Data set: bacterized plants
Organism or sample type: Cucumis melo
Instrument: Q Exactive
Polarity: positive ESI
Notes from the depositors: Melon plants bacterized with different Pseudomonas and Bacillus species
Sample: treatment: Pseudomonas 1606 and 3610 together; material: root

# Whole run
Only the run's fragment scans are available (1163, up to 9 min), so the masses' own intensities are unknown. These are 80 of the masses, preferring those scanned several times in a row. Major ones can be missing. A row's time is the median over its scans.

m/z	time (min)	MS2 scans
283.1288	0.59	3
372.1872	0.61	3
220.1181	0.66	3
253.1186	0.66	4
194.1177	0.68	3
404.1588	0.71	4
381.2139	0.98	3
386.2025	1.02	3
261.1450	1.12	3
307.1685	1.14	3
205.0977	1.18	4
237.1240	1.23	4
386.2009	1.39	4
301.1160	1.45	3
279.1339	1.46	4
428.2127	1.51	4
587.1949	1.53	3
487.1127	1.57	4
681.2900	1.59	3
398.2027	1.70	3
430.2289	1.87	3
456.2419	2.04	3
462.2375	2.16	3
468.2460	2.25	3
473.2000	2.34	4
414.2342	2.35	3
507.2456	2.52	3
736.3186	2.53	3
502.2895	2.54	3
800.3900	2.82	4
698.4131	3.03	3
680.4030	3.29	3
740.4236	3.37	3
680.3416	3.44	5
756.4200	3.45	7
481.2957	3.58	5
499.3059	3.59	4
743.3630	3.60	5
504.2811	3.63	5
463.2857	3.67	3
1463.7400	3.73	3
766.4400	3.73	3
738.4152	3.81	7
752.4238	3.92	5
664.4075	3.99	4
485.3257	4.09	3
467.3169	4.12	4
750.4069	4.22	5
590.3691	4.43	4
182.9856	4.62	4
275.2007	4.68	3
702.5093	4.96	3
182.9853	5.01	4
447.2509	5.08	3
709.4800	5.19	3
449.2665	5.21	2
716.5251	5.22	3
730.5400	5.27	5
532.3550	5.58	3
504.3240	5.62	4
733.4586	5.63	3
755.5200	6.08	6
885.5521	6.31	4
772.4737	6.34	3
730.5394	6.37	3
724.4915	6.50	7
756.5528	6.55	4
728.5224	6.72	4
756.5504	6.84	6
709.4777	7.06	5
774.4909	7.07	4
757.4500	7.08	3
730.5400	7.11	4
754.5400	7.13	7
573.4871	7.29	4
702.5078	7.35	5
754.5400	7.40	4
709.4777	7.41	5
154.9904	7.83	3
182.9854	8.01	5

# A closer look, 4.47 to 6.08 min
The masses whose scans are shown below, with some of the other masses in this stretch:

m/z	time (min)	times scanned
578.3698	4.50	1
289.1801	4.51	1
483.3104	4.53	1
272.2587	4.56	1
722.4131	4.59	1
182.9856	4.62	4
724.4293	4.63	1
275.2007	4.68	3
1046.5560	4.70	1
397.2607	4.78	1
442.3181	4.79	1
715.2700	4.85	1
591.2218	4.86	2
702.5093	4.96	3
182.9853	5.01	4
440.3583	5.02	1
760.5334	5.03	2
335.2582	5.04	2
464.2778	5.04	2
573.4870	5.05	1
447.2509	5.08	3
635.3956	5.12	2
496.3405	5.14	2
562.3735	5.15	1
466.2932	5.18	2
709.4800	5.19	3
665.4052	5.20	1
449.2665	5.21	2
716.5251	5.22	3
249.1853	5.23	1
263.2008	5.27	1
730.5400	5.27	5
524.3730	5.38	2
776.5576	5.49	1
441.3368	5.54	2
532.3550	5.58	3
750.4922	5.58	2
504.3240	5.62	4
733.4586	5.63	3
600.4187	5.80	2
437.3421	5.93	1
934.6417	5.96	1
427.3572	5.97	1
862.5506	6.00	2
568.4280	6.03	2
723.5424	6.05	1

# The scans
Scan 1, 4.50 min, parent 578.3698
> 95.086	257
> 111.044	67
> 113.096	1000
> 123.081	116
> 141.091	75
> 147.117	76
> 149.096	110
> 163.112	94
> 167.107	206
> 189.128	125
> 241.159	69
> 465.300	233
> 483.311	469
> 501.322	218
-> Putatively Dihydrocucurbitacin b (C32H48O8, [M+NH4]+): OC(C)(C(=O)CCC(C)(C)OC(C)=O)C1C(O)CC2(C)C3CC=C4C(CC(O)C(=O)C4(C)C)C3(C)C(=O)CC12C.
Peak assignments: 501.322 C30H45O6+ | 483.311 C30H43O5+ | 465.300 C30H41O4+ | 189.128 C13H17O+ | 167.107 C10H15O2+ | 163.112 C11H15O+ | 149.096 C10H13O+ | 147.117 C11H15+ | 141.091 C8H13O2+ | 123.081 C8H11O+ | 113.096 C7H13O+ | 111.044 C6H7O2+ | 95.086 C7H11+

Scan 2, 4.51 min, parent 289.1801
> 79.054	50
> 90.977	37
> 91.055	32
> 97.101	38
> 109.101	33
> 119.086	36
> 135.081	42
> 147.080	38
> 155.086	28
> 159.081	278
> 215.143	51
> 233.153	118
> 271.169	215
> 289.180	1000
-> Composition C18H25O3+; not identified further. (p = 0.99).
Peak assignments: 289.180 C18H25O3+ precursor | 271.169 C18H23O2+ | 233.153 C15H21O2+ | 215.143 C15H19O+ | 159.081 C11H11O+ | 155.086 C12H11+ | 147.080 C10H11O+ | 135.081 C9H11O+ | 119.086 C9H11+ | 109.101 C8H13+ | 97.101 C7H13+ | 91.055 C7H7+ | 79.054 C6H7+

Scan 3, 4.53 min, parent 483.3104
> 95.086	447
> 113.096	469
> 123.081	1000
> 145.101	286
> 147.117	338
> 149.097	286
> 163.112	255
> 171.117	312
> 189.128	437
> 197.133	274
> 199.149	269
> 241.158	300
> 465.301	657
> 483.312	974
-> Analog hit: 3-Epi-Isocucurbitacin D | CC(C)(O)C=CC(=O)C(C)(O)C1C(O)CC2(C)C3CC=C4C(CC(=O)C(O)C4(C)C)C3(C)C(=O)CC12C | [M+H-2H2O]+ | delta +2.0157 | +H2. That gives C30H43O5+. The link is tentative.
Peak assignments: 483.312 C30H43O5+ precursor | 465.301 C30H41O4+ | 241.158 C17H21O+ | 189.128 C13H17O+ | 171.117 C13H15+ | 163.112 C11H15O+ | 149.097 C10H13O+ | 147.117 C11H15+ | 145.101 C11H13+ | 123.081 C8H11O+ | 113.096 C7H13O+ | 95.086 C7H11+

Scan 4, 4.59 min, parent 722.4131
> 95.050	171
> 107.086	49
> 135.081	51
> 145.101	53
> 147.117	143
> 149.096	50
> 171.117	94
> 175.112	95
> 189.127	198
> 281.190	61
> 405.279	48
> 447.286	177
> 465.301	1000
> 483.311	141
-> Likely formula C38H56O12 ([M+NH4]+, ion C38H60NO12+). (p = 0.98). Class: Steroids and steroid derivatives.
Possible structures for C38H56O12 [M+NH4]+ (probability): CC(=O)OC(C)(C)C=CC(=O)C(C)C1C(O)CC2(C)C3CC=C4C(CC(OC5OC(CO)C(O)C(O)C5O)C(=O)C4(C)C)C3(C)C(=O)CC12C (in silico) 0.14 | CC(=O)OC(C)(C)C=CC(=O)C(C)(O)C1C(O)CC2(C)C3CC=C4C(C=C(OC5OC(CO)C(O)C(O)C5O)C(=O)C4(C)C)C3(C)CCC12C 0.04 | not listed 0.82
Peak assignments: 483.311 C30H43O5+ | 465.301 C30H41O4+ | 405.279 C28H37O2+ | 281.190 C20H25O+ | 189.127 C13H17O+ | 175.112 C12H15O+ | 171.117 C13H15+ | 149.096 C10H13O+ | 147.117 C11H15+ | 145.101 C11H13+ | 135.081 C9H11O+ | 107.086 C8H11+ | 95.050 C6H7O+

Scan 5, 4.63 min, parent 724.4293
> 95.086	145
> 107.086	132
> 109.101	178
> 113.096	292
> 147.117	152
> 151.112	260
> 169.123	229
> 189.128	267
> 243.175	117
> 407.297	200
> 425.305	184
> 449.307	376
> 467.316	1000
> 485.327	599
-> Likely formula C38H58O12 ([M+NH4]+, ion C38H62NO12+). (p = 0.99).
Peak assignments: 485.327 C30H45O5+ | 467.316 C30H43O4+ | 425.305 C28H41O3+ | 243.175 C17H23O+ | 189.128 C13H17O+ | 169.123 C10H17O2+ | 151.112 C10H15O+ | 147.117 C11H15+ | 113.096 C7H13O+ | 109.101 C8H13+ | 107.086 C8H11+ | 95.086 C7H11+

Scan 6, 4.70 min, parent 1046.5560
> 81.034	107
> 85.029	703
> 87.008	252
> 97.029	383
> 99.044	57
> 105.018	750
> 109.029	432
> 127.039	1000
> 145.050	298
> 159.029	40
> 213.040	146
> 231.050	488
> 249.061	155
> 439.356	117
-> Likely formula C51H80O21 ([M+NH4]+, ion C51H84NO21+). (p = 0.97). Class: Prenol lipids.
Peak assignments: 439.356 C30H47O2+ | 249.061 C9H13O8+ | 231.050 C9H11O7+ | 213.040 C9H9O6+ | 159.029 C6H7O5+ | 145.050 C6H9O4+ | 127.039 C6H7O3+ | 109.029 C6H5O2+ | 105.018 C3H5O4+ | 99.044 C5H7O2+ | 97.029 C5H5O2+ | 87.008 C3H3O3+ | 85.029 C4H5O2+ | 81.034 C5H5O+

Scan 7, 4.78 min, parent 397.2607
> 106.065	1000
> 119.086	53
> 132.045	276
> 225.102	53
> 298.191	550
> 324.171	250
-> [M+H]+ of C23H32N4O2; best candidate, uncertain: CCCCNC(=O)Nc1ccc(Cc2ccc(NC(=O)NCCCC)cc2)cc1. (p = 0.52).
Possible structures for C23H32N4O2 [M+H]+ (probability): CCCCNC(=O)Nc1ccc(Cc2ccc(NC(=O)NCCCC)cc2)cc1 0.52 | CC(C)CNC(=O)Nc1ccc(Cc2ccc(NC(=O)NCC(C)C)cc2)cc1 0.13 | not listed 0.35
Peak assignments: 324.171 C19H22N3O2+ | 298.191 C18H24N3O+ | 225.102 C14H13N2O+ | 132.045 C8H6NO+ | 119.086 C9H11+ | 106.065 C7H8N+

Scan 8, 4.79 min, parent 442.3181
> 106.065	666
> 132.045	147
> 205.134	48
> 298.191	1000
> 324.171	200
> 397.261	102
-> Mass differences fit C2H7N to 397.261. Small ions: 106.065 C7H8N+.

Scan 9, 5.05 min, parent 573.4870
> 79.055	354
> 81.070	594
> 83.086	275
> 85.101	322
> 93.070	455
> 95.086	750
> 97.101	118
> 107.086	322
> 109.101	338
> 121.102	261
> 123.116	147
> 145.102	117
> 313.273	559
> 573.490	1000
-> Ion formula probably C37H65O4+.
Peak assignments: 573.490 C37H65O4+ precursor | 313.273 C19H37O3+ | 145.102 C11H13+ | 123.116 C9H15+ | 121.102 C9H13+ | 109.101 C8H13+ | 107.086 C8H11+ | 97.101 C7H13+ | 95.086 C7H11+ | 93.070 C7H9+ | 85.101 C6H13+ | 83.086 C6H11+ | 81.070 C6H9+ | 79.055 C6H7+

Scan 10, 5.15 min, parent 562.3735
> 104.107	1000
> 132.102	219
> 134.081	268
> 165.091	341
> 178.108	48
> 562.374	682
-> [M+H]+ of C32H51NO7; probably LDGCC 22:6, CCC=CCC=CCC=CCC=CCC=CCC=CCCC(=O)OCC(O)COC(OCC[N+](C)(C)C)C(=O)[O-] or a near isomer. (p = 0.75).
Peak assignments: 562.374 C32H52NO7+ precursor | 178.108 C7H16NO4+ | 165.091 C10H13O2+ | 134.081 C5H12NO3+ | 132.102 C6H14NO2+ | 104.107 C5H14NO+

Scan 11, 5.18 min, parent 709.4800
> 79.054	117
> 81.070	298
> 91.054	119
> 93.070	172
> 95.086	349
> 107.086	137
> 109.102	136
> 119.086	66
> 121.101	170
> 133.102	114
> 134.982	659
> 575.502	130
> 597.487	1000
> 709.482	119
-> Likely formula C38H71O8P ([M+Na]+, ion C38H71NaO8P+). (p = 0.95).
Peak assignments: 709.482 C38H71NaO8P+ precursor | 134.982 CH5NaO4P+ | 133.102 C10H13+ | 121.101 C9H13+ | 119.086 C9H11+ | 109.102 C8H13+ | 107.086 C8H11+ | 95.086 C7H11+ | 93.070 C7H9+ | 91.054 C7H7+ | 81.070 C6H9+ | 79.054 C6H7+

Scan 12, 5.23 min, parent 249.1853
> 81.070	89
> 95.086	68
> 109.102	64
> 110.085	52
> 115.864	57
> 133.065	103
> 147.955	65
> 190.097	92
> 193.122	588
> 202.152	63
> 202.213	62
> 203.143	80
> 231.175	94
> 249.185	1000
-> Composition C16H25O2+; not identified further. (p = 0.94).
Peak assignments: 249.185 C16H25O2+ precursor | 231.175 C16H23O+ | 203.143 C14H19O+ | 193.122 C12H17O2+ | 133.065 C9H9O+ | 109.102 C8H13+ | 95.086 C7H11+ | 81.070 C6H9+

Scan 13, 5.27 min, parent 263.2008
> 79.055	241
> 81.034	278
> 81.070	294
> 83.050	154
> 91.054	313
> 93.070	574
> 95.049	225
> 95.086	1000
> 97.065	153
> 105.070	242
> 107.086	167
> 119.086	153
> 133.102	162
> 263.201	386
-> Composition C17H27O2+; not identified further. (p = 1.00).
Peak assignments: 263.201 C17H27O2+ precursor | 133.102 C10H13+ | 119.086 C9H11+ | 107.086 C8H11+ | 105.070 C8H9+ | 97.065 C6H9O+ | 95.086 C7H11+ | 95.049 C6H7O+ | 93.070 C7H9+ | 91.054 C7H7+ | 83.050 C5H7O+ | 81.070 C6H9+ | 81.034 C5H5O+ | 79.055 C6H7+

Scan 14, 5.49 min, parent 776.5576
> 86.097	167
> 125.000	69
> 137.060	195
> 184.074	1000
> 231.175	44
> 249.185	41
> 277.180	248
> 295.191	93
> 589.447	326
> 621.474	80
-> Ion formula probably C45H79NO7P+.
Peak assignments: 295.191 C17H27O4+ | 277.180 C17H25O3+ | 249.185 C16H25O2+ | 231.175 C16H23O+ | 184.074 C5H15NO4P+ | 137.060 C8H9O2+ | 125.000 C2H6O4P+ | 86.097 C5H12N+

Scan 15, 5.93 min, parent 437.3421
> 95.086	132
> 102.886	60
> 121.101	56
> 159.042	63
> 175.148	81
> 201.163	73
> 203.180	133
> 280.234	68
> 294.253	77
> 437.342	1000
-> Composition C30H45O2+; not identified further. (p = 0.99).
Peak assignments: 437.342 C30H45O2+ precursor | 203.180 C15H23+ | 201.163 C15H21+ | 175.148 C13H19+ | 121.101 C9H13+ | 95.086 C7H11+

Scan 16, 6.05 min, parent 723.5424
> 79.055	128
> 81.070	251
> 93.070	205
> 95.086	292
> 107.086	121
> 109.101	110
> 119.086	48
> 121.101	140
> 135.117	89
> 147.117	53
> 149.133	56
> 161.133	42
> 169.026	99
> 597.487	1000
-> Ranked ion formulas (unconfirmed): C42H75O9+ 0.87. Top candidate: [M+H]+ of C42H74O9. Assuming C42H75O9+: fragment formulas: 597.487 C39H65O4+, 161.133 C12H17+, 149.133 C11H17+, 147.117 C11H15+, 135.117 C10H15+, 121.101 C9H13+, 119.086 C9H11+, 109.101 C8H13+, 107.086 C8H11+, 95.086 C7H11+, 93.070 C7H9+, 81.070 C6H9+, 79.055 C6H7+.

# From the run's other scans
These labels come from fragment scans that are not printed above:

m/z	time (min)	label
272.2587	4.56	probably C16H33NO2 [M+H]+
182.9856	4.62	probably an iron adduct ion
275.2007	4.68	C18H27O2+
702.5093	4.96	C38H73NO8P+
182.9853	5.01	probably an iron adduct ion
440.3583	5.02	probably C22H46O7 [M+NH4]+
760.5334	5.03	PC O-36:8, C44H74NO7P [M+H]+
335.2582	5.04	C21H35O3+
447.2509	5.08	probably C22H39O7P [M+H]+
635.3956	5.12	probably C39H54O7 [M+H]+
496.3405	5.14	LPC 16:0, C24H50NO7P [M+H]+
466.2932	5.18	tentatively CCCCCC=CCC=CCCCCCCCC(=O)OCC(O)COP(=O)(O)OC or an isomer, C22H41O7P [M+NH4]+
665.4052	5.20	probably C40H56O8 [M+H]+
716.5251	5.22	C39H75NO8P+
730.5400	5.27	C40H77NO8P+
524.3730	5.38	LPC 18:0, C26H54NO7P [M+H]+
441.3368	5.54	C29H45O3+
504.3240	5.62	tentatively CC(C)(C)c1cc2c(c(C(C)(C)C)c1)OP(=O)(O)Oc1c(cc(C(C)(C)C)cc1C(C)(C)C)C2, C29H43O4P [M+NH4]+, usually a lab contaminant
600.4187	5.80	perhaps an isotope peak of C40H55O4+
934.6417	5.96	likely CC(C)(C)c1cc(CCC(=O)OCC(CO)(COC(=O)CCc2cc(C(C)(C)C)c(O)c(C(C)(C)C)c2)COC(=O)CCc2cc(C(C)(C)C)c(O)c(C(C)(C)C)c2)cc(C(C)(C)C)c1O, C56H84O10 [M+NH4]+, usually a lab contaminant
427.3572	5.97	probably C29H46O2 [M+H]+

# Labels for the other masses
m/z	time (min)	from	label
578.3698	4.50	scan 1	putatively Dihydrocucurbitacin b, C32H48O8 [M+NH4]+
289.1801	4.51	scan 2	C18H25O3+
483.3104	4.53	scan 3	C30H43O5+
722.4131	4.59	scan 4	probably C38H56O12 [M+NH4]+
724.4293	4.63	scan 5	probably C38H58O12 [M+NH4]+
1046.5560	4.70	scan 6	probably C51H80O21 [M+NH4]+
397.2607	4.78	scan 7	tentatively CCCCNC(=O)Nc1ccc(Cc2ccc(NC(=O)NCCCC)cc2)cc1, C23H32N4O2 [M+H]+, usually a lab contaminant
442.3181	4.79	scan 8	unknown
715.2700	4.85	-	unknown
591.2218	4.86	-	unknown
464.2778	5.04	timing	probably [M+NH4]+ of the molecule that gives 447.2509 (C22H39O7P)
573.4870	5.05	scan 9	tentatively C37H65O4+
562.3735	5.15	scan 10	likely LDGCC 22:6 or an isomer, C32H51NO7 [M+H]+
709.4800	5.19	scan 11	probably C38H71O8P [M+Na]+
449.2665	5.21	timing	probably [M+H]+ of the molecule that gives 466.2932 (tentatively CCCCCC=CCC=CCCCCCCCC(=O)OCC(O)COP(=O)(O)OC or an isomer)
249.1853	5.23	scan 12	C16H25O2+
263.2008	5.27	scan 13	C17H27O2+
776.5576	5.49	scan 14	tentatively C45H79NO7P+
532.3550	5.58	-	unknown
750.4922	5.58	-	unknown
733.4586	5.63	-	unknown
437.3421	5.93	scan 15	C30H45O2+
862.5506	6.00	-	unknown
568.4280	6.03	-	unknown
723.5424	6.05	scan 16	unknown

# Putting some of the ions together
- At 5.08 min, 2 masses probably come from one molecule, C22H39O7P: 447.2509 [M+H]+ and 464.2778 [M+NH4]+.
- At 5.18 min, 2 masses probably come from one molecule, tentatively CCCCCC=CCC=CCCCCCCCC(=O)OCC(O)COP(=O)(O)OC or an isomer (C22H41O7P): 466.2932 [M+NH4]+ and 449.2665 [M+H]+.